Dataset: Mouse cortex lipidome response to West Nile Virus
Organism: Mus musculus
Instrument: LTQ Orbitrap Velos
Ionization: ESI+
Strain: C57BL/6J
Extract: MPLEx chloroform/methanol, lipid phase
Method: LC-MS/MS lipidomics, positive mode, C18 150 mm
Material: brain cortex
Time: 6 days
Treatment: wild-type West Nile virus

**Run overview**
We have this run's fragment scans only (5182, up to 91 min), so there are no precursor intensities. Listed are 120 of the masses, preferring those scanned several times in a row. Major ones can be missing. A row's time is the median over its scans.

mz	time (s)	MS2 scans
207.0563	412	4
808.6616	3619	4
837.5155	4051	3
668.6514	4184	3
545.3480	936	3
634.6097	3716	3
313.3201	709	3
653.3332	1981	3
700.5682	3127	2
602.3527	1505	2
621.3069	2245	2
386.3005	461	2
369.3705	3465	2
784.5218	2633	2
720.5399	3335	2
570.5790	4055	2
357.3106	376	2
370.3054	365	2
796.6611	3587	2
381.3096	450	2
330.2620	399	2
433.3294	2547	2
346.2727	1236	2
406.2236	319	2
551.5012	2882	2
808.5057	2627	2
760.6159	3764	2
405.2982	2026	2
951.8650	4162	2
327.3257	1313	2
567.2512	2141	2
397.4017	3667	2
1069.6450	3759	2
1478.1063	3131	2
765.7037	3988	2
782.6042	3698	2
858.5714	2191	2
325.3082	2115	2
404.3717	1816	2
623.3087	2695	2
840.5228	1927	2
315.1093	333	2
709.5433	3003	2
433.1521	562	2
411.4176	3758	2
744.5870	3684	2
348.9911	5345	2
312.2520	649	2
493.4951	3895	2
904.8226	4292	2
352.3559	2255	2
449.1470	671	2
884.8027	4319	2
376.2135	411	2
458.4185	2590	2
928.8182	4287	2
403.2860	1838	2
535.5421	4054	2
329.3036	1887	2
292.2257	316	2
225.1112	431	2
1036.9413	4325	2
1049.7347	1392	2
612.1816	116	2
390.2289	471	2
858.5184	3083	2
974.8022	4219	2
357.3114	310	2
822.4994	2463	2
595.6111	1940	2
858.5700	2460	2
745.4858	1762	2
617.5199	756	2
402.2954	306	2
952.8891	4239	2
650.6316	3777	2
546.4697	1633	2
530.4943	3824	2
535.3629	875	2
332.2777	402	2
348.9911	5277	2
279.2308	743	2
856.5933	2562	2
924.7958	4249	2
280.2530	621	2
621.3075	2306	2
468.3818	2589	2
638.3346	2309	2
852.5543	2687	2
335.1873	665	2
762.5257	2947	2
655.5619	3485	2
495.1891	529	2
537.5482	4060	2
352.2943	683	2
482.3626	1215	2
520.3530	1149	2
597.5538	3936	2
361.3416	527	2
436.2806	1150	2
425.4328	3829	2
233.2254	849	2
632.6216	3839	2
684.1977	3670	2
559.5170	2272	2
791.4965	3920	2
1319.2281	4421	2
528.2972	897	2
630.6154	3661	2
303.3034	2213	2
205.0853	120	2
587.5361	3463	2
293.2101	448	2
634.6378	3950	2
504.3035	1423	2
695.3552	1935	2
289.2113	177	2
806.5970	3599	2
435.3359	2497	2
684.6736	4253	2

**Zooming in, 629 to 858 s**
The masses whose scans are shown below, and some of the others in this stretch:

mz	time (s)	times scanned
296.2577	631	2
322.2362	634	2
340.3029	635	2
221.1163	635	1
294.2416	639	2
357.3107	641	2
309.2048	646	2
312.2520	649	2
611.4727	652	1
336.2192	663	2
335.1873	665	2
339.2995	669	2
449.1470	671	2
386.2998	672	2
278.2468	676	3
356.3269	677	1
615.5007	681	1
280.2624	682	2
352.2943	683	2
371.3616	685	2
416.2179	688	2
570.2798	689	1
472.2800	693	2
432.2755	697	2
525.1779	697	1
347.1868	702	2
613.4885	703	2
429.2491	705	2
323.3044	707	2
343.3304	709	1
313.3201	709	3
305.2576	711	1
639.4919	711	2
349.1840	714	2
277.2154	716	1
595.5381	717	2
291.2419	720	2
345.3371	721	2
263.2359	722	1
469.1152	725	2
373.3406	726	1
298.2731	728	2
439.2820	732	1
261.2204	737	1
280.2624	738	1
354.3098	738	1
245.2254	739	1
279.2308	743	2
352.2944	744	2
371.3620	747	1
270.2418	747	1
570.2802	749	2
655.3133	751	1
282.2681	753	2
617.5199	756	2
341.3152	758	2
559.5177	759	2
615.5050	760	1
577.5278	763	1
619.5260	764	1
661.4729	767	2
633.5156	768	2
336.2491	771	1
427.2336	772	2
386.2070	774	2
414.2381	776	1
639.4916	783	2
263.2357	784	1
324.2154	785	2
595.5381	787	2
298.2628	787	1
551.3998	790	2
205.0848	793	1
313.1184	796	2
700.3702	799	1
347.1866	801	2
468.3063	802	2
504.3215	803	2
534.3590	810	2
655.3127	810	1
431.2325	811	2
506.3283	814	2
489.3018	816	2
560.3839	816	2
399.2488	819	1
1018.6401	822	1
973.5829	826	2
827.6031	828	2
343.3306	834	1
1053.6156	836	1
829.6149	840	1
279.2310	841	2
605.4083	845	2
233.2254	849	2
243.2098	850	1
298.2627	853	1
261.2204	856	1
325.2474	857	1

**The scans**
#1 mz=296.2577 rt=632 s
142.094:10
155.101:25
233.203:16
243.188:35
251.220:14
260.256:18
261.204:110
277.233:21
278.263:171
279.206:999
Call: Ion formula probably C18H34NO2+. A better scan would help confirm this. Much of the strong signal is not assigned to this ion.

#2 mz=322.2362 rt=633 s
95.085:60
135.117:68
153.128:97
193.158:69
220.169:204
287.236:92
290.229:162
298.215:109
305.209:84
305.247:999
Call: Ion formula probably C19H32NO3+.

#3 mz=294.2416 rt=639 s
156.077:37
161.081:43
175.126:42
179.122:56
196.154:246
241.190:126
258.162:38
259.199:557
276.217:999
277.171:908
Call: Ion formula C18H32NO2+; adduct and structure open. A better scan would help confirm this. Much of the strong signal is not assigned to this ion.

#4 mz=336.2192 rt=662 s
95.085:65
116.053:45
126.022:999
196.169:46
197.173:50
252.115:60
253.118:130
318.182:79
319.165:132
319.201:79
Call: [M+H]+ of C16H33NO4S; a weak lead is N-tetradecanoyl-taurine, CCCCCCCCCCCCCC(=O)NCCS(=O)(=O)O or something close to it. Likely class: Fatty Acyls.
Peak formulas, by exact mass: 196.169 C12H22NO+; 126.022 C2H8NO3S+; 116.053 C5H10NS+; 95.085 C7H11+

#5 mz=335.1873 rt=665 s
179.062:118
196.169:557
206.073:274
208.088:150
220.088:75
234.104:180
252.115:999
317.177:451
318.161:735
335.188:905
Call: Likely formula C19H27ClN2O ([M+H]+, ion C19H28ClN2O+).
Peak formulas, by exact mass: 335.188 C19H28ClN2O+ precursor; 318.161 C19H25ClNO+ (loss of NH3); 317.177 C19H26ClN2+ (loss of H2O); 252.115 C14H19ClNO+ (loss of C5H9N); 234.104 C14H17ClN+; 220.088 C13H15ClN+; 208.088 C12H15ClN+; 206.073 C12H13ClN+; 196.169 C12H22NO+; 179.062 C11H12Cl+

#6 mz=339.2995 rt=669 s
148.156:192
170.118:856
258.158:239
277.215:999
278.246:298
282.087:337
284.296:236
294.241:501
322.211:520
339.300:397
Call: Ion formula probably C20H39N2O2+. A better scan would help confirm this.

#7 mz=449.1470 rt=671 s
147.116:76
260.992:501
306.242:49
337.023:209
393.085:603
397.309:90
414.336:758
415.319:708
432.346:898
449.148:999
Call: Precursor loses C4H8 to 393.085. Small ions: 147.116 C11H15+.

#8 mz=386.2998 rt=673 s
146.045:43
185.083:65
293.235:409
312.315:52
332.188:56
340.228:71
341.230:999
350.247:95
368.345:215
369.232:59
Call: Ranked ion formulas (unconfirmed): C20H40N3O4+, score 0.16.

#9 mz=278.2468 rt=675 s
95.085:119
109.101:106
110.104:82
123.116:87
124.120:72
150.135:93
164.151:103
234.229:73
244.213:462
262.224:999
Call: Ion formula C18H32NO+; adduct and structure open. A better scan would help confirm this. Much of the strong signal is not assigned to this ion.

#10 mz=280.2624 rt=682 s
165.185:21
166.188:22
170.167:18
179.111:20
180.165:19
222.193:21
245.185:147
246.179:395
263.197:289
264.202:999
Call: Ion formula C18H34NO+; adduct and structure open. A better scan would help confirm this. Much of the strong signal is not assigned to this ion.

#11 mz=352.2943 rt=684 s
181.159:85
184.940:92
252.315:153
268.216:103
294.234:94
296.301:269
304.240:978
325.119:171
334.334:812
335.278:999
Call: Ion formula probably C20H38N3O2+. A better scan would help confirm this.

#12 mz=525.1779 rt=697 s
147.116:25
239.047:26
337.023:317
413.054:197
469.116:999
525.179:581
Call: Ion formula probably C25H35O8P2+.
Possible structures for C25H34O8P2 [M+H]+ (probability): CC(C)(C)c1ccc(OP2(=O)OCC3(COP(=O)(Oc4ccccc4)OC3)CO2)c(C(C)(C)C)c1 (in silico), p=13%; other, p=87%
Peak formulas, by exact mass: 525.179 C25H35O8P2+ precursor; 469.116 C21H27O8P2+ (loss of C4H8); 413.054 C17H19O8P2+; 337.023 C11H15O8P2+

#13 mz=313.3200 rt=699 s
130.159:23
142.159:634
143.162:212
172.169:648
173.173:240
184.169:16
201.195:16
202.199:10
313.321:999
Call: Likely formula C19H40N2O ([M+H]+, ion C19H41N2O+). Likely class: Carboxylic acids and derivatives. A better scan would help confirm this.
Peak formulas, by exact mass: 313.321 C19H41N2O+ precursor; 172.169 C10H22NO+; 142.159 C9H20N+

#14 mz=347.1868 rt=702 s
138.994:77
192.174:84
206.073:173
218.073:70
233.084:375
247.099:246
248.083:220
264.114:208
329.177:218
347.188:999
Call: Likely formula C20H27ClN2O ([M+H]+, ion C20H28ClN2O+).
Peak formulas, by exact mass: 347.188 C20H28ClN2O+ precursor; 329.177 C20H26ClN2+ (loss of H2O); 264.114 C15H19ClNO+ (loss of C5H9N); 248.083 C14H15ClNO+ (loss of C6H13N); 247.099 C14H16ClN2+; 233.084 C13H14ClN2+; 218.073 C13H13ClN+; 206.073 C12H13ClN+; 192.174 C13H22N+; 138.994 C7H4ClO+

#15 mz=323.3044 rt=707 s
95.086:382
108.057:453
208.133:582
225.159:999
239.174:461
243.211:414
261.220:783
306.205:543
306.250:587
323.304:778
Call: Ion formula probably C20H39N2O+. A better scan would help confirm this.

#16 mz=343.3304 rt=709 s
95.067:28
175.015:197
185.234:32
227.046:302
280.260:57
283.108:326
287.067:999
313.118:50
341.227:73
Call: Ion formula probably C20H43N2O2+. A better scan would help confirm this.

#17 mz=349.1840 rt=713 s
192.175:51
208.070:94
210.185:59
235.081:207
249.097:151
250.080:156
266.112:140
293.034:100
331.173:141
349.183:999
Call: No annotation.

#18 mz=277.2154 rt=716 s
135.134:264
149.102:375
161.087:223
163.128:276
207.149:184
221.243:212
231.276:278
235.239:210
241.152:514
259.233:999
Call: Ion formula probably C18H29O2+. A better scan would help confirm this. Much of the strong signal is not assigned to this ion.

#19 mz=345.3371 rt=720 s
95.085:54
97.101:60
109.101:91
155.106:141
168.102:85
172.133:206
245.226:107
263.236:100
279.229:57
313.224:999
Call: Small ions: 109.101 C8H13+, 97.101 C7H13+, 95.085 C7H11+.

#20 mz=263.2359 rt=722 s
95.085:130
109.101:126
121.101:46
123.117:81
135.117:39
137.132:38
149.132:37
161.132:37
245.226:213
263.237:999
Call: Ion formula C18H31O+; adduct and structure open. Likely class: Fatty Acyls.
Peak formulas, by exact mass: 263.237 C18H31O+ precursor; 245.226 C18H29+ (loss of H2O); 161.132 C12H17+; 149.132 C11H17+; 137.132 C10H17+; 135.117 C10H15+; 123.117 C9H15+; 121.101 C9H13+; 109.101 C8H13+; 95.085 C7H11+

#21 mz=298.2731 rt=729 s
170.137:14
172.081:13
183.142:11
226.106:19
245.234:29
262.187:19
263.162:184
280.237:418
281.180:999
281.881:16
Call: Ion formula probably C18H36NO2+. Much of the strong signal is not assigned to this ion.

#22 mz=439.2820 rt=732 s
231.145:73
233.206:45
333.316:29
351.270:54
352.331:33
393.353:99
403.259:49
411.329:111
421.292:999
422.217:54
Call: Ion formula probably C28H39O4+. A better scan would help confirm this. Much of the strong signal is not assigned to this ion.

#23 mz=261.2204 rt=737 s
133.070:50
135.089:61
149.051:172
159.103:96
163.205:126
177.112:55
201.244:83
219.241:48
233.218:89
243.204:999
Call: Ion formula C18H29O+; adduct and structure open. A better scan would help confirm this. Much of the strong signal is not assigned to this ion.

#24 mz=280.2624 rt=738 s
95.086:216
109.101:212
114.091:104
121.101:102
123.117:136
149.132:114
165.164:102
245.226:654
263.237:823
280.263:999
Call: A weak lead: FA 18:2 amide, C18H33NO, [M+H]+.
Peak formulas, by exact mass: 280.263 C18H34NO+ precursor; 263.237 C18H31O+ (loss of NH3); 245.226 C18H29+ (loss of H2O + NH3); 165.164 C12H21+; 149.132 C11H17+; 123.117 C9H15+; 121.101 C9H13+; 114.091 C6H12NO+; 109.101 C8H13+; 95.086 C7H11+

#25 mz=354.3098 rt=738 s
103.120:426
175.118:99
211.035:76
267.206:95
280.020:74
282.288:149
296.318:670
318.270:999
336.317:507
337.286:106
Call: Likely siloxane background ion. A better scan would help confirm this.

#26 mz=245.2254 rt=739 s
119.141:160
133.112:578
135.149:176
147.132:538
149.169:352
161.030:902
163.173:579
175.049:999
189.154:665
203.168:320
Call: Ion formula C18H29+; adduct and structure open. A better scan would help confirm this. Much of the strong signal is not assigned to this ion.

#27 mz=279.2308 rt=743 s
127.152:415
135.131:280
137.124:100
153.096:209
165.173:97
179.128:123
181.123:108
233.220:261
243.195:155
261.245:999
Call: Ion formula C18H31O2+; adduct and structure open. A better scan would help confirm this. Much of the strong signal is not assigned to this ion.

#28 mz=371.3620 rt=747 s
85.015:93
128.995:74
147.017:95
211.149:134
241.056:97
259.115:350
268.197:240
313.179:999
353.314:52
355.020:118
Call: Ion formula probably C22H47N2O2+. A better scan would help confirm this. Much of the strong signal is not assigned to this ion.

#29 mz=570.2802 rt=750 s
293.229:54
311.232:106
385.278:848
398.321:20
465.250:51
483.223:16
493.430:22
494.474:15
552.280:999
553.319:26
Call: Ion formula C28H45NO9P+; adduct and structure open. A better scan would help confirm this. Much of the strong signal is not assigned to this ion.

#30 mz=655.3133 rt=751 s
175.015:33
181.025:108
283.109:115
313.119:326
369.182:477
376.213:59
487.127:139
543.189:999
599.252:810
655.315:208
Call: Precursor loses C4H8 to 599.252. Ranked ion formulas (unconfirmed): C40H44N2NaO5+, score 0.19.

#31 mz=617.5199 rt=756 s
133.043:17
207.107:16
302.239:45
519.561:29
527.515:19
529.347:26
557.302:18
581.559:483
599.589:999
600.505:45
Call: Likely inorganic or metal-containing ion.

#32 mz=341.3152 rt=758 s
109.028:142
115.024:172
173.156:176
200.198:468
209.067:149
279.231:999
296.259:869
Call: Ion formula probably C20H41N2O2+. A better scan would help confirm this.

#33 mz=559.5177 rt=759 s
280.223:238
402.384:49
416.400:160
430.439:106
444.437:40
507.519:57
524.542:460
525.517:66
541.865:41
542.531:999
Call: Likely inorganic or metal-containing ion.

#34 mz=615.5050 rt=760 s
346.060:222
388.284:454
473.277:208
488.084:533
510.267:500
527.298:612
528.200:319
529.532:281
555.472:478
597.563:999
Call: Ion formula probably C36H68N2NaO4+. Another ion of the same compound would help confirm this.

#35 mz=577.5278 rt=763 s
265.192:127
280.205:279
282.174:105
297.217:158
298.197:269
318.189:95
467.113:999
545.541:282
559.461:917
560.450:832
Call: Ion formula probably C36H69N2O3+. Another ion of the same compound would help confirm this. Much of the strong signal is not assigned to this ion.

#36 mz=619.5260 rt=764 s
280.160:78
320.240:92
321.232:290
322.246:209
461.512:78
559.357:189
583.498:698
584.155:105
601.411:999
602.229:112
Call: Ion formula probably C39H71O5+. A better scan would help confirm this. Much of the strong signal is not assigned to this ion.

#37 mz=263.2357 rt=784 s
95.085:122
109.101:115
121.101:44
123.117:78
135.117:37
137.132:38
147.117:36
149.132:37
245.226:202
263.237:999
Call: Ion formula C18H31O+; adduct and structure open. Likely class: Fatty Acyls.
Peak formulas, by exact mass: 263.237 C18H31O+ precursor; 245.226 C18H29+ (loss of H2O); 149.132 C11H17+; 147.117 C11H15+; 137.132 C10H17+; 135.117 C10H15+; 123.117 C9H15+; 121.101 C9H13+; 109.101 C8H13+; 95.085 C7H11+

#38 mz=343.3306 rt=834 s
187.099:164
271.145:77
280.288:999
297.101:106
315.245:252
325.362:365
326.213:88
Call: Ion formula probably C20H43N2O2+.

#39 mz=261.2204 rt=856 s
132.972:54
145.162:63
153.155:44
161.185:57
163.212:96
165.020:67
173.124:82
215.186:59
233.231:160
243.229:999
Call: Ion formula C18H29O+; adduct and structure open. A better scan would help confirm this. Much of the strong signal is not assigned to this ion.

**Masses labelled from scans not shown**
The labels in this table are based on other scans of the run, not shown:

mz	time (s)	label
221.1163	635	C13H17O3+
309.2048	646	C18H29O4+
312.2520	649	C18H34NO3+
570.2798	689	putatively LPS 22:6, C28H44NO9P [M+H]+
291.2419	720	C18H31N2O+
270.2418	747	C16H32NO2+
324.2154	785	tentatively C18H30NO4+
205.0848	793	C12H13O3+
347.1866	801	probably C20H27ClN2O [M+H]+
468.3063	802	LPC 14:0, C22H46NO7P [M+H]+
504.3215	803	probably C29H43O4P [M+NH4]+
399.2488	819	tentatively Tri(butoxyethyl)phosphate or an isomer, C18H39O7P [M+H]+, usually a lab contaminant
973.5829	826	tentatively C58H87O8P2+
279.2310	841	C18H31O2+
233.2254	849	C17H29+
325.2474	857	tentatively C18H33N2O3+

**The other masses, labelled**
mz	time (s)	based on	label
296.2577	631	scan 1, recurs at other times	tentatively C18H34NO2+ (the spectrum may be mixed) (perhaps background, or a peak's tail)
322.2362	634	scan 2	tentatively C19H32NO3+
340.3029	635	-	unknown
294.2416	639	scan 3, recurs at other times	probably C18H32NO2+ (the spectrum may be mixed) (perhaps background, or a peak's tail)
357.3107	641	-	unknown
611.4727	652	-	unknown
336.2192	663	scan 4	tentatively N-tetradecanoyl-taurine or an isomer, C16H33NO4S [M+H]+
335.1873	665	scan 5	probably C19H27ClN2O [M+H]+
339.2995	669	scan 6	tentatively C20H39N2O2+
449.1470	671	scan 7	unknown
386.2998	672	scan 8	unknown
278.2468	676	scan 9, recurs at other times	probably C18H32NO+ (the spectrum may be mixed) (perhaps background, or a peak's tail)
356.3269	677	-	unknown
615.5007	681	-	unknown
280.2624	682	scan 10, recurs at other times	probably C18H34NO+ (the spectrum may be mixed) (perhaps background, or a peak's tail)
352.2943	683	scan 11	tentatively C20H38N3O2+
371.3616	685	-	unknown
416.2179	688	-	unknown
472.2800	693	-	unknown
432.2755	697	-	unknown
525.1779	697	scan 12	tentatively C25H35O8P2+
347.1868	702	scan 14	probably C20H27ClN2O [M+H]+
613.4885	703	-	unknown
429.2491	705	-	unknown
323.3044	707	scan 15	tentatively C20H39N2O+
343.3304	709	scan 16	tentatively C20H43N2O2+
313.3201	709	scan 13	probably C19H40N2O [M+H]+
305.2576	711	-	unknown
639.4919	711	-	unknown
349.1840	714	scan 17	unknown
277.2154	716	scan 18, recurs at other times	tentatively C18H29O2+ (the spectrum may be mixed) (perhaps background, or a peak's tail)
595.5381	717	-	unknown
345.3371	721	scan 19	unknown
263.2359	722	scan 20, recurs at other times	C18H31O+ (perhaps background, or a peak's tail)
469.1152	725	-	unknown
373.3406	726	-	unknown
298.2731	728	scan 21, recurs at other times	tentatively C18H36NO2+ (the spectrum may be mixed) (perhaps background, or a peak's tail)
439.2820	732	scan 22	tentatively C28H39O4+ (the spectrum may be mixed)
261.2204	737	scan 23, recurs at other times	probably C18H29O+ (the spectrum may be mixed) (perhaps background, or a peak's tail)
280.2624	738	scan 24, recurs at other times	tentatively FA 18:2 amide, C18H33NO [M+H]+ (perhaps background, or a peak's tail)
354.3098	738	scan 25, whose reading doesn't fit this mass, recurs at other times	unknown (perhaps background, or a peak's tail)
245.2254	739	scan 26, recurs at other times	probably C18H29+ (the spectrum may be mixed) (perhaps background, or a peak's tail)
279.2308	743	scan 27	probably C18H31O2+ (the spectrum may be mixed)
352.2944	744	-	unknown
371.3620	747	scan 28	tentatively C22H47N2O2+ (the spectrum may be mixed)
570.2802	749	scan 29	probably C28H45NO9P+ (the spectrum may be mixed)
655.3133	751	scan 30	unknown
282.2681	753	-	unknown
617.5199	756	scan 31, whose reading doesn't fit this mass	unknown
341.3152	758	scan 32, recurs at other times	tentatively C20H41N2O2+ (perhaps background, or a peak's tail)
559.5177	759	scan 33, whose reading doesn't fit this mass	unknown
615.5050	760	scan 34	tentatively C36H68N2NaO4+
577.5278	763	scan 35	tentatively C36H69N2O3+ (the spectrum may be mixed)
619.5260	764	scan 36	tentatively C39H71O5+ (the spectrum may be mixed)
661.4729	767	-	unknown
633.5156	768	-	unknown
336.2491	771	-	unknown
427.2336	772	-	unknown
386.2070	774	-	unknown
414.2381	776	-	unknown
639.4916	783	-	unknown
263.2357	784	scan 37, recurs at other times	C18H31O+ (perhaps background, or a peak's tail)
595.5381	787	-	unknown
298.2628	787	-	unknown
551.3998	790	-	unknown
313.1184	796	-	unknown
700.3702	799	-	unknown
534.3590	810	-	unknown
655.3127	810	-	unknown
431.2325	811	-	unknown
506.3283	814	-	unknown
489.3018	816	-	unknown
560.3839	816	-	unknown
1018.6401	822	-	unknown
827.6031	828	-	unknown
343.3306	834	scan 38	tentatively C20H43N2O2+
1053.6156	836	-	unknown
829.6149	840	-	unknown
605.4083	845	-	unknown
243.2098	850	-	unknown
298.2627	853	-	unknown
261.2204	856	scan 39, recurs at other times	probably C18H29O+ (the spectrum may be mixed) (perhaps background, or a peak's tail)